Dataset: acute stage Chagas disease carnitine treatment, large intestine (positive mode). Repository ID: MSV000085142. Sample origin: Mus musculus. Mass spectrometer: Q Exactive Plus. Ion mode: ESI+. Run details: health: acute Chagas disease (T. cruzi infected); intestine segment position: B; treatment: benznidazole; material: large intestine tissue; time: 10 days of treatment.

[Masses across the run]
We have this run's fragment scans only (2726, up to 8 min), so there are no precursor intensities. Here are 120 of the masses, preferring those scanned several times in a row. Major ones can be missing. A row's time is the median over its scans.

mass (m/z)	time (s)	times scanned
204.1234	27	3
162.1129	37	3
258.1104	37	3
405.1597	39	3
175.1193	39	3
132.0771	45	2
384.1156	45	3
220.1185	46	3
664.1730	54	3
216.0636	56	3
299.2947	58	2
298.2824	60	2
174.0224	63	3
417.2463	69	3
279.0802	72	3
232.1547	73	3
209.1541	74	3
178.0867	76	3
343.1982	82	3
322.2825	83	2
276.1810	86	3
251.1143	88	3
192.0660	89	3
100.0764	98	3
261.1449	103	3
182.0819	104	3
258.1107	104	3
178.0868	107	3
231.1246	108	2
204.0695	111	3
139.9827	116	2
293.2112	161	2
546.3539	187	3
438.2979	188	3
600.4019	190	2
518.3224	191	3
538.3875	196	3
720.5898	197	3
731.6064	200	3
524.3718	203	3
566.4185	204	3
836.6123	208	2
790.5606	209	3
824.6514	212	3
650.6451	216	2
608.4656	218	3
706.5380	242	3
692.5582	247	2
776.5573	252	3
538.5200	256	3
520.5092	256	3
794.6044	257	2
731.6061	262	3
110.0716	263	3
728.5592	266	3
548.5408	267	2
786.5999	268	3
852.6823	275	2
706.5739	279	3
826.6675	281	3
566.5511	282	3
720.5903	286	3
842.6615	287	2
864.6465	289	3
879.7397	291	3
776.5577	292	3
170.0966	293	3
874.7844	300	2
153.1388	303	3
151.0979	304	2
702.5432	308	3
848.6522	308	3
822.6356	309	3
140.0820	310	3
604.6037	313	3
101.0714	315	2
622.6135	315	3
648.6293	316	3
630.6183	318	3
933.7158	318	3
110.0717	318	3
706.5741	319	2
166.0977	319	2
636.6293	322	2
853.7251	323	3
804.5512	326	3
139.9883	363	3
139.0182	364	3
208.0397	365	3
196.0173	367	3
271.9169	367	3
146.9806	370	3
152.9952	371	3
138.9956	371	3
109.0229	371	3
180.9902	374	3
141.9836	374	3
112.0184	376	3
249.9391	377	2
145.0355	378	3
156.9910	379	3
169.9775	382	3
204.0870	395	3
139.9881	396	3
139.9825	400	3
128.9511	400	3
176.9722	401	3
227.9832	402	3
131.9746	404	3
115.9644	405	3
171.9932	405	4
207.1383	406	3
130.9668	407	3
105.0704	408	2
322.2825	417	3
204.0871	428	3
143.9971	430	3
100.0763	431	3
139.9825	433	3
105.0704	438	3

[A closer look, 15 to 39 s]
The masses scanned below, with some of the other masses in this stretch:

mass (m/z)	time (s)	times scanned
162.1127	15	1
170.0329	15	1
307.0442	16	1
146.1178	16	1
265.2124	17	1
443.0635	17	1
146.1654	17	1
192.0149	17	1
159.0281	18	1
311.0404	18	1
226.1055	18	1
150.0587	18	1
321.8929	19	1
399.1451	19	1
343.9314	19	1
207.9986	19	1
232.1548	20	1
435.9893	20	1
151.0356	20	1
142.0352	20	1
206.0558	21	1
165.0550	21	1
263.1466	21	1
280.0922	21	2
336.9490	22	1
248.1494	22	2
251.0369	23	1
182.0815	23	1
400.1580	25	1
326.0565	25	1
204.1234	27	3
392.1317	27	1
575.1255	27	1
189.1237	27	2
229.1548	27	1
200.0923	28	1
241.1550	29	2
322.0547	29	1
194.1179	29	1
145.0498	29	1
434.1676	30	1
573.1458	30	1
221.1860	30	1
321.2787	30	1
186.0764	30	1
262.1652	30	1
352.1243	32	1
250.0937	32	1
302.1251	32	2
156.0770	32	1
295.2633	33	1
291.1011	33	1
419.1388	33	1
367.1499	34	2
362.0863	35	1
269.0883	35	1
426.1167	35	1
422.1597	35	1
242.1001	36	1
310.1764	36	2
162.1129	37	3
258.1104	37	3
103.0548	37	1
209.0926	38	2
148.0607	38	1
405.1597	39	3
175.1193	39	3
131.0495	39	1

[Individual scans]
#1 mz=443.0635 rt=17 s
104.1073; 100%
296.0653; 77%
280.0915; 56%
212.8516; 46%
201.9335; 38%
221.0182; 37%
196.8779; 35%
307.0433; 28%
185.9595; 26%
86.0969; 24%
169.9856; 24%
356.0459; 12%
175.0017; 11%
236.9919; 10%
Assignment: Small ions: 104.1073 C5H14NO+, 86.0969 C5H12N+. Possible markers: 104.1073 (choline), 86.0969 (leucine or isoleucine immonium).

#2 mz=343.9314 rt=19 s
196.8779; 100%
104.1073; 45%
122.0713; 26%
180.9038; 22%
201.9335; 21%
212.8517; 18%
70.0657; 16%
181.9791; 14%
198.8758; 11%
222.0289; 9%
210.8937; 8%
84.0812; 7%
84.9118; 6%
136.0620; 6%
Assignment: Small ions: 136.0620 C5H6N5+, 122.0713 C6H8N3+, 104.1073 C5H14NO+, 84.0812 C5H10N+, 70.0657 C4H8N+. Possible markers: 104.1073 (choline), 70.0657 (proline immonium).

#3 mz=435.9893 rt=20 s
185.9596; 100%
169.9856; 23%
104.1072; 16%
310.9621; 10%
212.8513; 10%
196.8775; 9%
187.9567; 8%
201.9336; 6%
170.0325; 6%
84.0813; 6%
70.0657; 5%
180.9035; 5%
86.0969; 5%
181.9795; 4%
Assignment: Likely inorganic or metal-containing ion. (p = 0.80)

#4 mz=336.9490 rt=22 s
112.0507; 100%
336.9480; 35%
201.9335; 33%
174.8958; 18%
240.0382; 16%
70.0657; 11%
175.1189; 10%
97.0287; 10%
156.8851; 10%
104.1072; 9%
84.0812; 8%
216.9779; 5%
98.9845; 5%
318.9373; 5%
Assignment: Precursor loses C6H10O5 to 174.8958. Small ions: 112.0507 C4H6N3O+, 104.1072 C5H14NO+, 97.0287 C5H5O2+, 84.0812 C5H10N+, 70.0657 C4H8N+.

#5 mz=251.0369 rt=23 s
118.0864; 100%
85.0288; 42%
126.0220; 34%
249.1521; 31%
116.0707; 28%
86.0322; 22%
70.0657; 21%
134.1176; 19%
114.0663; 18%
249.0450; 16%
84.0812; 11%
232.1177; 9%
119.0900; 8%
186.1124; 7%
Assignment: Tentative composition C4H15N2O6S2+. Another ion of the same compound would help confirm this. Much of the strong signal is not assigned to this ion.

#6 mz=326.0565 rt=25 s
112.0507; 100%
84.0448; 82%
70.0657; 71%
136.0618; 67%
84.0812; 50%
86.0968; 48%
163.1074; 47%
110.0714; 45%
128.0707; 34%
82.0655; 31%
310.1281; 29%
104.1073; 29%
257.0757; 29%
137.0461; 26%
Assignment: Small ions: 137.0461 C5H5N4O+, 112.0507 C4H6N3O+, 110.0714 C5H8N3+, 104.1073 C5H14NO+, 86.0968 C5H12N+, 84.0812 C5H10N+, 84.0448 C4H6NO+, 82.0655 C5H8N+, 70.0657 C4H8N+. Possible markers: 110.0714 (histidine immonium), 104.1073 (choline), 84.0812 (lysine or pipecolate immonium).

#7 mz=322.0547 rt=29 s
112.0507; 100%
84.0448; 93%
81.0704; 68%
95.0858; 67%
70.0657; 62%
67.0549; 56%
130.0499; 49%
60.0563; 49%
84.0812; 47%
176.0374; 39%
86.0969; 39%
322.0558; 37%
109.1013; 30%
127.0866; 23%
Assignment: Small ions: 130.0499 C5H8NO3+, 112.0507 C4H6N3O+, 109.1013 C8H13+, 95.0858 C7H11+, 86.0969 C5H12N+, 84.0812 C5H10N+, 84.0448 C4H6NO+, 81.0704 C6H9+, 70.0657 C4H8N+, 67.0549 C5H7+. Possible markers: 86.0969 (leucine or isoleucine immonium), 84.0812 (lysine or pipecolate immonium), 84.0448 (glutamate or glutamine fragment). Tentative formulas, best first: C8H13N5O7P+, score 0.34.

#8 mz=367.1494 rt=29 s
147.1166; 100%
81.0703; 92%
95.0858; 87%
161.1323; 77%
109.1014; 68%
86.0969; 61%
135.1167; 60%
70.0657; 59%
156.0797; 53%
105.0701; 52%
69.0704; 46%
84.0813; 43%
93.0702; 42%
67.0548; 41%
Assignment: Small ions: 161.1323 C12H17+, 147.1166 C11H15+, 135.1167 C10H15+, 109.1014 C8H13+, 105.0701 C8H9+, 95.0858 C7H11+, 93.0702 C7H9+, 86.0969 C5H12N+, 84.0813 C5H10N+, 81.0703 C6H9+, 70.0657 C4H8N+, 69.0704 C5H9+, 67.0548 C5H7+. Possible markers: 84.0813 (lysine or pipecolate immonium), 70.0657 (proline immonium). Tentative formulas, best first: C17H23N2O7+, score 0.22. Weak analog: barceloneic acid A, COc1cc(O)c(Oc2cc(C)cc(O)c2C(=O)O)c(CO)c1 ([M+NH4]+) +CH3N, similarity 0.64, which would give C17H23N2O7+.

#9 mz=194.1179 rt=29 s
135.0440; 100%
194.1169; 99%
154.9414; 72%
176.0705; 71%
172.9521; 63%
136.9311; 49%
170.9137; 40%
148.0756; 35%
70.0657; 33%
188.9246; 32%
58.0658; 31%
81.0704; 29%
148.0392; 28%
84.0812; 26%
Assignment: C11H16NO2+; most likely C11H15NO2 as [M+H]+. No structure assigned. (p = 0.81).
Peaks:
- 194.1169 = C11H16NO2+ precursor
- 148.0756 = C9H10NO+ (C2H6O lost)
- 135.0440 = C8H7O2+ (C3H9N lost)
- 84.0812 = C5H10N+
- 81.0704 = C6H9+
- 70.0657 = C4H8N+
- 58.0658 = C3H8N+

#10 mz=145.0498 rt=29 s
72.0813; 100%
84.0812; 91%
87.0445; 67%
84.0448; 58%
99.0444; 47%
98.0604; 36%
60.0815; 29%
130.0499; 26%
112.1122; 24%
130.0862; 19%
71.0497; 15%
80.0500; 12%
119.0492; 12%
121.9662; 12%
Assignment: Precursor loses CH2O2 to 99.0444, C2H2O3 to 71.0497. Small ions: 99.0444 C5H7O2+, 87.0445 C4H7O2+, 84.0448 C4H6NO+, 80.0500 C5H6N+, 71.0497 C4H7O+. Possible markers: 84.0448 (glutamate or glutamine fragment).

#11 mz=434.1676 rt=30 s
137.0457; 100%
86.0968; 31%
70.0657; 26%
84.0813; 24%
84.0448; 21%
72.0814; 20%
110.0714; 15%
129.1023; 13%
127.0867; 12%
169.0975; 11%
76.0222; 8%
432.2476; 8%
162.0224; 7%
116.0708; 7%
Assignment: Small ions: 169.0975 C8H13N2O2+, 116.0708 C5H10NO2+, 110.0714 C5H8N3+, 86.0968 C5H12N+, 84.0813 C5H10N+, 84.0448 C4H6NO+, 72.0814 C4H10N+, 70.0657 C4H8N+. Possible markers: 84.0813 (lysine or pipecolate immonium), 84.0448 (glutamate or glutamine fragment), 70.0657 (proline immonium). Tentative formulas, best first: C19H24N5O7+, score 0.30.

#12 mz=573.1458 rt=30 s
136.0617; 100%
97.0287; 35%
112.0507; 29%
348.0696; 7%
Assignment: Tentatively Nc1ccn(C2OC(CO)C(O)C2OP(=O)(O)OCC2OC(n3cnc4c(N)ncnc43)C(O)C2O)c(=O)n1 or a related isomer (C19H25N8O11P, [M+H]+). (p = 0.53).
Peaks:
- 112.0507 = C4H6N3O+
- 97.0287 = C5H5O2+

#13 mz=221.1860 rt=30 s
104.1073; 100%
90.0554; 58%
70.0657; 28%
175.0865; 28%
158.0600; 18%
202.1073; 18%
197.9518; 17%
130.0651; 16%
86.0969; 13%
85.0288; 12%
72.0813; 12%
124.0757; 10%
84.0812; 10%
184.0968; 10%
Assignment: Tentative composition C10H25N2O3+. (p = 0.53).
Peaks:
- 104.1073 = C5H14NO+
- 90.0554 = C3H8NO2+
- 86.0969 = C5H12N+
- 85.0288 = C4H5O2+
- 84.0812 = C5H10N+
- 72.0813 = C4H10N+
- 70.0657 = C4H8N+

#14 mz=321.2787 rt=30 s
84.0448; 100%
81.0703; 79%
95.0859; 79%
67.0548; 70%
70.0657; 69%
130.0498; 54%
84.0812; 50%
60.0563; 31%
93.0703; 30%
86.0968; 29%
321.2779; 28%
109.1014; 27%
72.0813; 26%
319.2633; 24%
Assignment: Small ions: 109.1014 C8H13+, 95.0859 C7H11+, 93.0703 C7H9+, 86.0968 C5H12N+, 84.0812 C5H10N+, 84.0448 C4H6NO+, 81.0703 C6H9+, 72.0813 C4H10N+, 70.0657 C4H8N+, 67.0548 C5H7+. Possible markers: 86.0968 (leucine or isoleucine immonium), 84.0812 (lysine or pipecolate immonium), 84.0448 (glutamate or glutamine fragment).

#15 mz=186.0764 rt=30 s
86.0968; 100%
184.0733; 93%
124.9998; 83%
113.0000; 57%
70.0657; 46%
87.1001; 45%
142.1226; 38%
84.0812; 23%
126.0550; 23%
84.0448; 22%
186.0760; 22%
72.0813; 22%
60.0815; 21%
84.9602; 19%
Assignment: Precursor loses C2H4O2 to 126.0550. Small ions: 84.0812 C5H10N+, 84.0448 C4H6NO+, 72.0813 C4H10N+, 70.0657 C4H8N+, 60.0815 C3H10N+. Possible markers: 84.0812 (lysine or pipecolate immonium), 84.0448 (glutamate or glutamine fragment), 70.0657 (proline immonium).

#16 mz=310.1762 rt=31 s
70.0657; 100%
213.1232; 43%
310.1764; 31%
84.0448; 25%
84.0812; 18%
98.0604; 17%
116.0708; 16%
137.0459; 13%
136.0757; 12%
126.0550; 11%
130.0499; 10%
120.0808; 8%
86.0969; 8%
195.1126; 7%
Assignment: Tentatively Pro-Pro-Pro, O=C(O)C1CCCN1C(=O)C1CCCN1C(=O)C1CCCN1 or a related isomer (C15H23N3O4, [M+H]+). (p = 0.66). Likely class: Polypeptides.
Peaks:
- 310.1764 = C15H24N3O4+ precursor
- 213.1232 = C10H17N2O3+ (C5H7NO lost)
- 195.1126 = C10H15N2O2+
- 136.0757 = C8H10NO+
- 130.0499 = C5H8NO3+
- 126.0550 = C6H8NO2+
- 120.0808 = C8H10N+
- 116.0708 = C5H10NO2+
- 98.0604 = C5H8NO+
- 86.0969 = C5H12N+
- 84.0812 = C5H10N+
- 84.0448 = C4H6NO+
- 70.0657 = C4H8N+

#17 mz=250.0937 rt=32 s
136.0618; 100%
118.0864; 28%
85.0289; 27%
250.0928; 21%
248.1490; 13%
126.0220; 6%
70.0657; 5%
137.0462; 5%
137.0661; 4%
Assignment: Tentative composition C9H16NO7+. May be an in-source fragment. (p = 0.86).
Peaks:
- 250.0928 = C9H16NO7+ precursor
- 136.0618 = C4H10NO4+
- 118.0864 = C5H12NO2+
- 85.0289 = C4H5O2+
- 70.0657 = C4H8N+

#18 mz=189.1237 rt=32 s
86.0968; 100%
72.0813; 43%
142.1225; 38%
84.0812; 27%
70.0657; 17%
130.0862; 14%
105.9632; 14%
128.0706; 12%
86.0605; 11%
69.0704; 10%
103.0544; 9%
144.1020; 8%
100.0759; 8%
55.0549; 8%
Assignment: C8H17N2O3+; most likely C8H16N2O3 as [M+H]+. No structure assigned. (p = 0.84).
Candidates for C8H16N2O3 [M+H]+, with the chance of each:
- N-alpha-acetyllysine, CC(=O)NC(CCCCN)C(=O)O 0.12
- none of these 0.88
Peaks:
- 144.1020 = C7H14NO2+ (CH3NO lost)
- 130.0862 = C6H12NO2+ (C2H5NO lost)
- 128.0706 = C6H10NO2+ (C2H7NO lost)
- 100.0759 = C5H10NO+ (C3H7NO2 lost)
- 86.0968 = C5H12N+
- 86.0605 = C4H8NO+
- 84.0812 = C5H10N+
- 72.0813 = C4H10N+
- 70.0657 = C4H8N+
- 69.0704 = C5H9+
- 55.0549 = C4H7+

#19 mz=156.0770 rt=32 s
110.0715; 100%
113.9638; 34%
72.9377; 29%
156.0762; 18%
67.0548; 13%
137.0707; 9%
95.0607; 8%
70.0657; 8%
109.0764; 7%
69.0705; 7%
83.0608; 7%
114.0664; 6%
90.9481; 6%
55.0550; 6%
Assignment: [M+H]+ of C6H9N3O2, probably histidine, NC(Cc1c[nH]cn1)C(=O)O. (p = 0.84). Likely class: Carboxylic acids and derivatives.
Candidates for C6H9N3O2 [M+H]+, with the chance of each:
- histidine, NC(Cc1c[nH]cn1)C(=O)O 0.84
- none of these 0.16
Peaks:
- 156.0762 = C6H10N3O2+ precursor
- 114.0664 = C4H8N3O+ (C2H2O lost)
- 110.0715 = C5H8N3+ histidine immonium
- 95.0607 = C5H7N2+ (CH3NO2 lost)
- 83.0608 = C4H7N2+ (piece *Cc1c[nH]cn1)
- 70.0657 = C4H8N+ (C2H2N2O2 lost)
- 69.0705 = C5H9+ (CHN3O2 lost)
- 67.0548 = C5H7+ (CH3N3O2 lost)
- 55.0550 = C4H7+

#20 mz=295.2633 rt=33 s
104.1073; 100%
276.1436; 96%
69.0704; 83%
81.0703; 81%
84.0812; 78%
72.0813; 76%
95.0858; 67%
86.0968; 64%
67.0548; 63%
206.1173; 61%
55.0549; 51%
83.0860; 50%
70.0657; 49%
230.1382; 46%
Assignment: Small ions: 95.0858 C7H11+, 86.0968 C5H12N+, 84.0812 C5H10N+, 83.0860 C6H11+, 81.0703 C6H9+, 72.0813 C4H10N+, 70.0657 C4H8N+, 69.0704 C5H9+, 67.0548 C5H7+, 55.0549 C4H7+. Possible markers: 86.0968 (leucine or isoleucine immonium), 84.0812 (lysine or pipecolate immonium), 70.0657 (proline immonium).

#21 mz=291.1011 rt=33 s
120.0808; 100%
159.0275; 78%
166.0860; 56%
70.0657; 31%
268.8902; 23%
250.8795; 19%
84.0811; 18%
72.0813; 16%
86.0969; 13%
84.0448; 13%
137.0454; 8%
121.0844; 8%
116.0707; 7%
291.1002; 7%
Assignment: Small ions: 120.0808 C8H10N+, 116.0707 C5H10NO2+, 86.0969 C5H12N+, 84.0811 C5H10N+, 84.0448 C4H6NO+, 72.0813 C4H10N+, 70.0657 C4H8N+. Possible markers: 120.0808 (phenylalanine immonium), 84.0811 (lysine or pipecolate immonium), 70.0657 (proline immonium).

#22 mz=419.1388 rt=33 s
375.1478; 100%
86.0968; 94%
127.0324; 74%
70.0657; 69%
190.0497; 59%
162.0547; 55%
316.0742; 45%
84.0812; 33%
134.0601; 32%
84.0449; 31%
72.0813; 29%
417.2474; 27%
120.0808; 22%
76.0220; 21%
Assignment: Tentative formulas, best first: C19H23N4O5S+, score 0.53. Top candidate: [M+H]+ of C19H22N4O5S. If C19H23N4O5S+: assigned product ions: 375.1478 C18H23N4O3S+, 190.0497 C10H8NO3+, 162.0547 C9H8NO2+, 134.0601 C8H8NO+, 127.0324 C5H7N2S+, 120.0808 C8H10N+, 86.0968 C5H12N+, 84.0812 C5H10N+, 84.0449 C4H6NO+, 76.0220 C2H6NS+, 72.0813 C4H10N+, 70.0657 C4H8N+.

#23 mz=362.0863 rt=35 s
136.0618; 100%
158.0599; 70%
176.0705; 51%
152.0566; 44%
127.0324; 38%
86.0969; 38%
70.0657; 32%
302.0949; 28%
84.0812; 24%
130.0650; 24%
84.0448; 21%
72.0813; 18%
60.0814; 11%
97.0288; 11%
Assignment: C11H17N5O7P+; most likely C11H16N5O7P as [M+H]+. No structure assigned. A better scan would help confirm this. (p = 0.85).
Candidates for C11H16N5O7P [M+H]+, with the chance of each:
- COP(=O)(O)OCC1OC(n2cnc3c(N)ncnc32)C(O)C1O 0.28
- 2'-O-methyladenosine 5'-monophosphate, COC1C(O)C(COP(=O)(O)O)OC1n1cnc2c(N)ncnc21 0.05
- none of these 0.67
Peaks:
- 130.0650 = C9H8N+
- 97.0288 = C5H5O2+
- 86.0969 = C5H12N+
- 84.0812 = C5H10N+
- 84.0448 = C4H6NO+
- 72.0813 = C4H10N+
- 70.0657 = C4H8N+
- 60.0814 = C3H10N+

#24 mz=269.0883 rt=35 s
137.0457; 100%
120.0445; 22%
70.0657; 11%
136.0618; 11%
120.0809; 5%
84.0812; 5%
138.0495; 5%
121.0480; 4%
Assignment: [M+H]+ of C10H12N4O5; best candidate, uncertain: Inosine, O=c1nc[nH]c2c1ncn2C1OC(CO)C(O)C1O. (p = 0.57). Likely class: Purine nucleosides.
Candidates for C10H12N4O5 [M+H]+, with the chance of each:
- Inosine, O=c1nc[nH]c2c1ncn2C1OC(CO)C(O)C1O 0.57
- Allopurinol riboside, OCC1OC(n2ncc3c(O)ncnc32)C(O)C1O 0.16
- none of these 0.27
Peaks:
- 137.0457 = C5H5N4O+
- 136.0618 = C4H10NO4+
- 120.0809 = C8H10N+
- 120.0445 = C7H6NO+
- 84.0812 = C5H10N+
- 70.0657 = C4H8N+

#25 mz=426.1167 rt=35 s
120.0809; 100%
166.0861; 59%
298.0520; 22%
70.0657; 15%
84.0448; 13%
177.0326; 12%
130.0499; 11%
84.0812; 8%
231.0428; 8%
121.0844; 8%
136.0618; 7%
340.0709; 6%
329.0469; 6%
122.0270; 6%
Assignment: Small ions: 130.0499 C5H8NO3+, 120.0809 C8H10N+, 84.0812 C5H10N+, 84.0448 C4H6NO+, 70.0657 C4H8N+. Possible markers: 120.0809 (phenylalanine immonium), 70.0657 (proline immonium).

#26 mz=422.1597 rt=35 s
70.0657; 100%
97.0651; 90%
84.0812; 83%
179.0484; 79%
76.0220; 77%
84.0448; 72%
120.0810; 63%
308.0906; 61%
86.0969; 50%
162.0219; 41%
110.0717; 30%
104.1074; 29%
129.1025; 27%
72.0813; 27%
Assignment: C16H28N3O8S+; most likely C16H27N3O8S as [M+H]+. No structure assigned. (p = 0.81). Likely class: Carboxylic acids and derivatives.
Candidates for C16H27N3O8S [M+H]+, with the chance of each:
- CCC(O)C(CC=O)SCC(NC(=O)CCC(N)C(=O)O)C(=O)NCC(=O)O (in silico) 0.13
- none of these 0.87
Peaks:
- 308.0906 = C10H18N3O6S+
- 179.0484 = C5H11N2O3S+
- 162.0219 = C5H8NO3S+
- 129.1025 = C6H13N2O+
- 120.0810 = C8H10N+
- 110.0717 = C5H8N3+
- 104.1074 = C5H14NO+
- 97.0651 = C6H9O+
- 86.0969 = C5H12N+
- 84.0812 = C5H10N+
- 84.0448 = C4H6NO+
- 76.0220 = C2H6NS+
- 72.0813 = C4H10N+
- 70.0657 = C4H8N+

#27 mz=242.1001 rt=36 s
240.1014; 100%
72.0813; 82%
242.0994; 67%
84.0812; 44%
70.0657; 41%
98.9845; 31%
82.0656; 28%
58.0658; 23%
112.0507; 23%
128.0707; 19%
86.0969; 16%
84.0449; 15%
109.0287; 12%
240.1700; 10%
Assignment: Tentative composition C9H17NNaO5+. (p = 0.71).
Candidates for C9H17NO5 [M+Na]+, with the chance of each:
- pantothenic acid, CC(C)(CO)C(O)C(=O)NCCC(=O)O 0.12
- none of these 0.88
Peaks:
- 242.0994 = C9H17NNaO5+ precursor
- 128.0707 = C6H10NO2+
- 109.0287 = C6H5O2+
- 86.0969 = C5H12N+
- 84.0812 = C5H10N+
- 84.0449 = C4H6NO+
- 82.0656 = C5H8N+
- 72.0813 = C4H10N+
- 70.0657 = C4H8N+
- 58.0658 = C3H8N+

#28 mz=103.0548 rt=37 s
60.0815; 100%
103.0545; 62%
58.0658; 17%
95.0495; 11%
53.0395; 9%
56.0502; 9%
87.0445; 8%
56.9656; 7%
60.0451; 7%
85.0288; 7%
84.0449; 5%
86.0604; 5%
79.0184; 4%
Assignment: Tentative composition C8H7+. The call may need more than this one scan. Much of the strong signal is not assigned to this ion.

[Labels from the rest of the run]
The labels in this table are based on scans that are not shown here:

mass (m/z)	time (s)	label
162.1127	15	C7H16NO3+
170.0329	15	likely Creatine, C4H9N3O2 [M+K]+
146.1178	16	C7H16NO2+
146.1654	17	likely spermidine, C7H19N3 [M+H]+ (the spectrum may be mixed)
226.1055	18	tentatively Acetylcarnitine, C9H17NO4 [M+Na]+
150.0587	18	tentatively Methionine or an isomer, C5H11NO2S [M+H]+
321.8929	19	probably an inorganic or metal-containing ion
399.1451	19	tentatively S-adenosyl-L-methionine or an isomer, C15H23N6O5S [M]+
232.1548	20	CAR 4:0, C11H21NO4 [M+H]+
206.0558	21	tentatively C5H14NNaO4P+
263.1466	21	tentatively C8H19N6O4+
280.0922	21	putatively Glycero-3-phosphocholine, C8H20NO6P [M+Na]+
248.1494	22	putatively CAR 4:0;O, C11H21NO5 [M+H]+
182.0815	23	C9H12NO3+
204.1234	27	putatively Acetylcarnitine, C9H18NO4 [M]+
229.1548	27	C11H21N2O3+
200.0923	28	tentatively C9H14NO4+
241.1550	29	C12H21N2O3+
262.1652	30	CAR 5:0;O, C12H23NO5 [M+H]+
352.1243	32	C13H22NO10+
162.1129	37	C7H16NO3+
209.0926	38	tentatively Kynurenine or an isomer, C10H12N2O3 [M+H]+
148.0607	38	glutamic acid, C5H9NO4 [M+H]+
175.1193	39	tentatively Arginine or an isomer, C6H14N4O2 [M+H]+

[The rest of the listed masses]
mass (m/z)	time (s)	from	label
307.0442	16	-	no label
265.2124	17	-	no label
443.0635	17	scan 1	no label
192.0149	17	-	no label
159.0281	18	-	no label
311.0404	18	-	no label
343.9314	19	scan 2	no label
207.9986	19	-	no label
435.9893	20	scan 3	probably an inorganic or metal-containing ion
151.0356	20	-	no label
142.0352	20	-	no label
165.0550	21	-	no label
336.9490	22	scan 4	no label
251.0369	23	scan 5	tentatively C4H15N2O6S2+ (the spectrum may be mixed)
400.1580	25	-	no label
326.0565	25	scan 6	no label
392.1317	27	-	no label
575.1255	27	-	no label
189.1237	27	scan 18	probably C8H16N2O3 [M+H]+
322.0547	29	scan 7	no label
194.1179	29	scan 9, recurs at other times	probably C11H15NO2 [M+H]+ (perhaps background, or a peak's tail)
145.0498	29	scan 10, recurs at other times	no label (perhaps background, or a peak's tail)
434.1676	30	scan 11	no label
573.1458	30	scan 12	tentatively Nc1ccn(C2OC(CO)C(O)C2OP(=O)(O)OCC2OC(n3cnc4c(N)ncnc43)C(O)C2O)c(=O)n1 or an isomer, C19H25N8O11P [M+H]+
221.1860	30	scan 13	tentatively C10H25N2O3+
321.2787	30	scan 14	no label
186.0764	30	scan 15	no label
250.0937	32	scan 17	tentatively C9H16NO7+
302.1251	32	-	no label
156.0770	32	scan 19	likely histidine, C6H9N3O2 [M+H]+
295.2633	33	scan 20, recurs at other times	no label (perhaps background, or a peak's tail)
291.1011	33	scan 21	no label
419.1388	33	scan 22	no label
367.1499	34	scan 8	no label
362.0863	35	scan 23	probably C11H16N5O7P [M+H]+
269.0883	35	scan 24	tentatively Inosine, C10H12N4O5 [M+H]+
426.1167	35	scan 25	no label
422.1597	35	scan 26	probably C16H27N3O8S [M+H]+
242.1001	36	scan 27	tentatively C9H17NNaO5+
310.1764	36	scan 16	tentatively Pro-Pro-Pro or an isomer, C15H23N3O4 [M+H]+
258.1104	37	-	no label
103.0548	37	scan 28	tentatively C8H7+ (the spectrum may be mixed)
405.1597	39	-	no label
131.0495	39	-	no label